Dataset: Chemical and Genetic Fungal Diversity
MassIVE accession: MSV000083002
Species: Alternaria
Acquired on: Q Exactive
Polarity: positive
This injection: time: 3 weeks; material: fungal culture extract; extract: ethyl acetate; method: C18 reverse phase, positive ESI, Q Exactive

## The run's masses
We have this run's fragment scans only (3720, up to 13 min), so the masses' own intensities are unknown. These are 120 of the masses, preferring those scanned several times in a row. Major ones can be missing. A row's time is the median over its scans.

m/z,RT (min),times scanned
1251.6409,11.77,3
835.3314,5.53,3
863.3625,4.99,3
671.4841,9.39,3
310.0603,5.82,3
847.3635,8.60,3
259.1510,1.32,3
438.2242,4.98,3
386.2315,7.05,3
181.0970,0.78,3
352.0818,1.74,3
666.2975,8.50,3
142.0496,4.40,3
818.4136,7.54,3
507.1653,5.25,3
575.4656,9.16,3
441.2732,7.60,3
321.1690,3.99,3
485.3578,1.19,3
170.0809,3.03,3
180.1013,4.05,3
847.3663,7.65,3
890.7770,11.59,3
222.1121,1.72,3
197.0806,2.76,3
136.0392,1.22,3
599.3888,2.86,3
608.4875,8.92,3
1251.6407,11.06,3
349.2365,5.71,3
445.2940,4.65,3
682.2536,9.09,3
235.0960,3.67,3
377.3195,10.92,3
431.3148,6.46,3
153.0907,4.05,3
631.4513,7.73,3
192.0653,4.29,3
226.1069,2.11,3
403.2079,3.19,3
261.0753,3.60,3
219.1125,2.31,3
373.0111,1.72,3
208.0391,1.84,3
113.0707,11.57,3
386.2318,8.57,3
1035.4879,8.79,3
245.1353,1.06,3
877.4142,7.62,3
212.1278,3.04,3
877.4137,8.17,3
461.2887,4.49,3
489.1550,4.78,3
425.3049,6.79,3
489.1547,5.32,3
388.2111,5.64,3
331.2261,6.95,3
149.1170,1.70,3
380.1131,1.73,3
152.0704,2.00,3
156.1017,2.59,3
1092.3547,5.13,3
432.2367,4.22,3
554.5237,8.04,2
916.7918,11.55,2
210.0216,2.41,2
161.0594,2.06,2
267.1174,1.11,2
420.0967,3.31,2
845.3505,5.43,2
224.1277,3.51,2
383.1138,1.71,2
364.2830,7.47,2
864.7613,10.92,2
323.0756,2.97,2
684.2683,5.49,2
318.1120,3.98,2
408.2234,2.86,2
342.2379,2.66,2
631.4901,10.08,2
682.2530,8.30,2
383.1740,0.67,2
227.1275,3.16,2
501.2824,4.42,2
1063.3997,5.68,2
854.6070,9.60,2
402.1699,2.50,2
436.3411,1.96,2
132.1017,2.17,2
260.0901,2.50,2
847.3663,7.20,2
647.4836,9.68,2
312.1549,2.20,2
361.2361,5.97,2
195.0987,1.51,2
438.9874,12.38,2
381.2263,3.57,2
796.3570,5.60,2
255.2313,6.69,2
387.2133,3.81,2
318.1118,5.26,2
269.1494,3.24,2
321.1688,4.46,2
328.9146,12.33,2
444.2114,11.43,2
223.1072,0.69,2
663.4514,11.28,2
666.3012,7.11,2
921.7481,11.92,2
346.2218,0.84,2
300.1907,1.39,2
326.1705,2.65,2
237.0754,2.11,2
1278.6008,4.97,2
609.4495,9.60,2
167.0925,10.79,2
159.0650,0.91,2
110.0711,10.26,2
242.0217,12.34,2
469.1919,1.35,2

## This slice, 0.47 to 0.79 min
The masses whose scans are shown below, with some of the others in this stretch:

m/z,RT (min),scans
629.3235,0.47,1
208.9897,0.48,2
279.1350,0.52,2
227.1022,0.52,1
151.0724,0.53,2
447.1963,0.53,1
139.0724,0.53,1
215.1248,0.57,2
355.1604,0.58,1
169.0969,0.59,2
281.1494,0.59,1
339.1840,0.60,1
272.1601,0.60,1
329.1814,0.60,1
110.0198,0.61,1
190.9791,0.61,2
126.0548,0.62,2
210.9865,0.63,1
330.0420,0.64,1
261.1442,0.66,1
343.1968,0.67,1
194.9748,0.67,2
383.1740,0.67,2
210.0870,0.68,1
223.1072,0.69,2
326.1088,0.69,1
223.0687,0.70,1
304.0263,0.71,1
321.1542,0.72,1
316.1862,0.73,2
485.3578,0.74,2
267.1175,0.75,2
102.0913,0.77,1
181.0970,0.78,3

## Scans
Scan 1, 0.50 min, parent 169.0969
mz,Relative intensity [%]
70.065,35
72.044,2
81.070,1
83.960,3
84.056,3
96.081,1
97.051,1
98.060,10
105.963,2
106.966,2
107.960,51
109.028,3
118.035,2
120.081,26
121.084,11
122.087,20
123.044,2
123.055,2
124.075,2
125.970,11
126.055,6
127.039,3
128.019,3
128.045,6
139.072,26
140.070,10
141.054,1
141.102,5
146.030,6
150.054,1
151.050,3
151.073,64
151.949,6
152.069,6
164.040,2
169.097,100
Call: C8H13N2O2+; most likely C8H12N2O2 as [M+H]+. No structure assigned.

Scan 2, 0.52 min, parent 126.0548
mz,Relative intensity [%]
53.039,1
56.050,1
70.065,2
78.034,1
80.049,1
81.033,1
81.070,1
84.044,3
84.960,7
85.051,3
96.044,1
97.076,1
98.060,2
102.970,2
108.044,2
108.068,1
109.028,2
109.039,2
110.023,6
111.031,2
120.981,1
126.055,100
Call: The ion is C6H8NO2+. Confidence 1.00.
Assigned peaks: 53.039 C4H5+ | 56.050 C3H6N+ | 70.065 C4H8N+ | 78.034 C5H4N+ | 80.049 C5H6N+ | 81.033 C5H5O+ | 84.044 C4H6NO+ | 96.044 C5H6NO+ | 98.060 C5H8NO+ | 108.044 C6H6NO+ | 109.028 C6H5O2+ | 110.023 C5H4NO2+ | 111.031 C5H5NO2+• | 126.055 precursor

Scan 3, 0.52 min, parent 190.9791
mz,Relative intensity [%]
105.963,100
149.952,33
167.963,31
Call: Likely inorganic or metal-containing ion. Confidence 0.80.

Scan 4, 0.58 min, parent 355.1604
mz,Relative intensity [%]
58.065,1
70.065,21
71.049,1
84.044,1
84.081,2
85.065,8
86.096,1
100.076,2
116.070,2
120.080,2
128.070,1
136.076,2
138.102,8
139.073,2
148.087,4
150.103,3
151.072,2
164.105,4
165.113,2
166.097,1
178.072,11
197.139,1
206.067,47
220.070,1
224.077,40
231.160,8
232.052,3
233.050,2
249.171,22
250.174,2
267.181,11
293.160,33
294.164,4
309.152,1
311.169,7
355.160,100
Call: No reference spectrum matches. No formula scored well. Low-mass fragments fit 150.103 C8H12N3+, 148.087 C8H10N3+, 138.102 C7H12N3+, 100.076 C5H10NO+, 85.065 C5H9O+, 70.065 C4H8N+.

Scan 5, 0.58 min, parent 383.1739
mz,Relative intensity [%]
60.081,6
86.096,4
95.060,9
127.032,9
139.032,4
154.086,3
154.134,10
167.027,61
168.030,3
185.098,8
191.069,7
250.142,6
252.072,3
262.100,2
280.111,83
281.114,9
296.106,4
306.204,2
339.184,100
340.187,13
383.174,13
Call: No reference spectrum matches. Formula candidates: C17H27N4O4S+ 0.17. Neutral losses: CO2 to 339.184. Low-mass fragments fit 154.134 C8H16N3+, 95.060 C5H7N2+, 60.081 C3H10N+.

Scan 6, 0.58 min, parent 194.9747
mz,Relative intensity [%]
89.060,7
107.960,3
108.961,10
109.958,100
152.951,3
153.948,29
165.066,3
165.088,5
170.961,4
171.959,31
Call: Likely inorganic or metal-containing ion. Confidence 0.80.

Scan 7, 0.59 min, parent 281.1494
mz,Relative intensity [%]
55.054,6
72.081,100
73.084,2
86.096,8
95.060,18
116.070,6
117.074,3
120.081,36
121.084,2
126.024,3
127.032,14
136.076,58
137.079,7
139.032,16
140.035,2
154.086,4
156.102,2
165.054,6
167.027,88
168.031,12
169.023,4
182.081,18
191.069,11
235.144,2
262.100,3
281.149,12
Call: [M+H]+ of C14H20N2O4; a weak lead is Val-Tyr, CC(C)C(N)C(=O)NC(Cc1ccc(O)cc1)C(=O)O or something close to it. Confidence 0.58. Class: Carboxylic acids and derivatives.
Assigned peaks: 55.054 C4H7+ | 72.081 C4H10N+ | 86.096 C5H12N+ | 95.060 C5H7N2+ | 116.070 C5H10NO2+ | 120.081 C8H10N+ | 136.076 C8H10NO+ | 154.086 C8H12NO2+ | 165.054 C9H9O3+ | 182.081 C9H12NO3+ | 281.149 precursor
Structure candidates for C14H20N2O4 [M+H]+, most likely first: Val-Tyr, CC(C)C(N)C(=O)NC(Cc1ccc(O)cc1)C(=O)O (43%) | CCCC(N)C(=O)NC(Cc1ccc(O)cc1)C(=O)O (4%) | not listed (53%)

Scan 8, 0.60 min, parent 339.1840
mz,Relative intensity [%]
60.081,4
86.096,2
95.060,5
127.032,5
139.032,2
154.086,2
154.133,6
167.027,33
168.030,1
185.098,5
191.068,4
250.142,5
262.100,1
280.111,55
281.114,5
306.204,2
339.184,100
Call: Best ion formula, uncertain: C16H27N4O2S+. Confidence 0.51.
Assigned peaks: 60.081 C3H10N+ | 95.060 C5H7N2+ | 127.032 C5H7N2S+ | 154.133 C8H16N3+ | 167.027 C7H7N2OS+ | 280.111 C13H18N3O2S+ | 339.184 precursor

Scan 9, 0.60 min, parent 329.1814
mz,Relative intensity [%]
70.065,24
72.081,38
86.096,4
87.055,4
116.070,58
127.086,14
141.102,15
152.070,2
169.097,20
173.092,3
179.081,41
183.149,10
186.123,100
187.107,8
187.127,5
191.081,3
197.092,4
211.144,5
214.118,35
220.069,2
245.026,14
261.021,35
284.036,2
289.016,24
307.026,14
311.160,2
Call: [M+H]+ of C14H24N4O5; a weak lead is Asn-Val-Pro, CC(C)C(NC(=O)C(N)CC(N)=O)C(=O)N1CCCC1C(=O)O or something close to it. Confidence 0.58. Class: Carboxylic acids and derivatives.
Assigned peaks: 70.065 C4H8N+ | 72.081 C4H10N+ | 86.096 C5H12N+ | 87.055 C3H7N2O+ | 116.070 C5H10NO2+ | 127.086 C6H11N2O+ | 141.102 C7H13N2O+ | 169.097 C8H13N2O2+ | 179.081 C9H11N2O2+ | 183.149 C10H19N2O+ | 186.123 C8H16N3O2+ | 187.107 C8H15N2O3+ | 211.144 C11H19N2O2+ | 214.118 C9H16N3O3+

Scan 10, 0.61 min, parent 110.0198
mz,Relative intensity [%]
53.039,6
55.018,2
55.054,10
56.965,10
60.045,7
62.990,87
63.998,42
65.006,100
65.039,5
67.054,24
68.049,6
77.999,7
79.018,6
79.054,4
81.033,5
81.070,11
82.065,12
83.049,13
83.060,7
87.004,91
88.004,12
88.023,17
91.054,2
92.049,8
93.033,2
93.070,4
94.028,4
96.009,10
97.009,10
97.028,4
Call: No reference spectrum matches. No formula scored well.

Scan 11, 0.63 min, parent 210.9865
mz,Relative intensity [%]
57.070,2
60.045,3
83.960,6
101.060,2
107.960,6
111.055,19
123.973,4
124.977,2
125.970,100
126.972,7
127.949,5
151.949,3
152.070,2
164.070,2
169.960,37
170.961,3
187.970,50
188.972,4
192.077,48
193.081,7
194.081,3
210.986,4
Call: Likely inorganic or metal-containing ion. Confidence 0.80.

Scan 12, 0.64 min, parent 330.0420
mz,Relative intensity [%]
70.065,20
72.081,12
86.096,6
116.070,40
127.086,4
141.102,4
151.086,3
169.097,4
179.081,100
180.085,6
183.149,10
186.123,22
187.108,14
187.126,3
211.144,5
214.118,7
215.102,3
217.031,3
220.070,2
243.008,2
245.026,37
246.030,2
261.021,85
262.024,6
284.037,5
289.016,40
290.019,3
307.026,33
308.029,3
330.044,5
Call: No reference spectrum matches. No formula scored well. Low-mass fragments fit 116.070 C5H10NO2+, 86.096 C5H12N+, 72.081 C4H10N+, 70.065 C4H8N+.

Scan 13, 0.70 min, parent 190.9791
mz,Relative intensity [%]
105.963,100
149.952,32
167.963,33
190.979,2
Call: Likely inorganic or metal-containing ion. Confidence 0.80.

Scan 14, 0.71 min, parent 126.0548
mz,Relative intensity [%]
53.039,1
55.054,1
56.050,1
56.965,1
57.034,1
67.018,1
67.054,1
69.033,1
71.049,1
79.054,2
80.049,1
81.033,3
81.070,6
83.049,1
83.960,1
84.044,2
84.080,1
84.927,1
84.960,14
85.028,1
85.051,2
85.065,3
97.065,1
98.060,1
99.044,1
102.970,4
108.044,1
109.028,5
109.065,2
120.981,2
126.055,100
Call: The ion is C6H8NO2+.

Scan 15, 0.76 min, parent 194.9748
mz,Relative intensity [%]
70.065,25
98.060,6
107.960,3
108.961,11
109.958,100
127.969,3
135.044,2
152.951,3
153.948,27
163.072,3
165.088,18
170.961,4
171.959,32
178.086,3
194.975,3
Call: Likely inorganic or metal-containing ion. Confidence 0.80.

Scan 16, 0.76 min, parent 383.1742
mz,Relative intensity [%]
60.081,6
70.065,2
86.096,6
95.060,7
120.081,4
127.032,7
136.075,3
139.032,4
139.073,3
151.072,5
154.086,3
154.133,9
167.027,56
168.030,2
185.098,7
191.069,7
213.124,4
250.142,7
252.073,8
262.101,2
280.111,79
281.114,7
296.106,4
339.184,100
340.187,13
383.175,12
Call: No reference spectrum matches. Formula candidates: C17H27N4O4S+ 0.15. Neutral losses: CO2 to 339.184. Low-mass fragments fit 154.133 C8H16N3+, 95.060 C5H7N2+, 86.096 C5H12N+, 60.081 C3H10N+.

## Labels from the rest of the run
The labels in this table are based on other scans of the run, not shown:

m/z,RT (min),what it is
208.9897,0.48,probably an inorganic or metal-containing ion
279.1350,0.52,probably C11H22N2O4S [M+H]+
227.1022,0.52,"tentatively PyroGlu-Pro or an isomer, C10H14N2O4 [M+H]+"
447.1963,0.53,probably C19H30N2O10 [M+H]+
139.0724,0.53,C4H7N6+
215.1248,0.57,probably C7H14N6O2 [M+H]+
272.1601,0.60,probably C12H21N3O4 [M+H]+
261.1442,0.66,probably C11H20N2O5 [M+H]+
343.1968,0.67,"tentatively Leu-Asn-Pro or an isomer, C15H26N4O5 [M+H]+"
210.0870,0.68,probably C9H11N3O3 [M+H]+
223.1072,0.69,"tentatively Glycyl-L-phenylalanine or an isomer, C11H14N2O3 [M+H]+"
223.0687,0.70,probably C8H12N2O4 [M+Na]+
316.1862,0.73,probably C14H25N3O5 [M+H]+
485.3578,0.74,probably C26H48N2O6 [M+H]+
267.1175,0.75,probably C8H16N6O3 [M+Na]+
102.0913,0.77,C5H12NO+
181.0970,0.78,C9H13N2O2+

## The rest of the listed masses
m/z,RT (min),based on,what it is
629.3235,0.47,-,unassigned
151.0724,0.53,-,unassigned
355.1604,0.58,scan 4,unassigned
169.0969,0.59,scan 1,probably C8H12N2O2 [M+H]+
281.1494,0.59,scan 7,"tentatively Val-Tyr or an isomer, C14H20N2O4 [M+H]+"
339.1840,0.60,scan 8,tentatively C16H27N4O2S+
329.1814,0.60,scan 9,"tentatively Asn-Val-Pro or an isomer, C14H24N4O5 [M+H]+"
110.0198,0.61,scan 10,unassigned
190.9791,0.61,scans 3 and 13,probably an inorganic or metal-containing ion
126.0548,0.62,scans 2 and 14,C6H8NO2+
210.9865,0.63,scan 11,probably an inorganic or metal-containing ion
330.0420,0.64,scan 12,unassigned
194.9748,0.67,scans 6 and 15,probably an inorganic or metal-containing ion
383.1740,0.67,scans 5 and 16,unassigned
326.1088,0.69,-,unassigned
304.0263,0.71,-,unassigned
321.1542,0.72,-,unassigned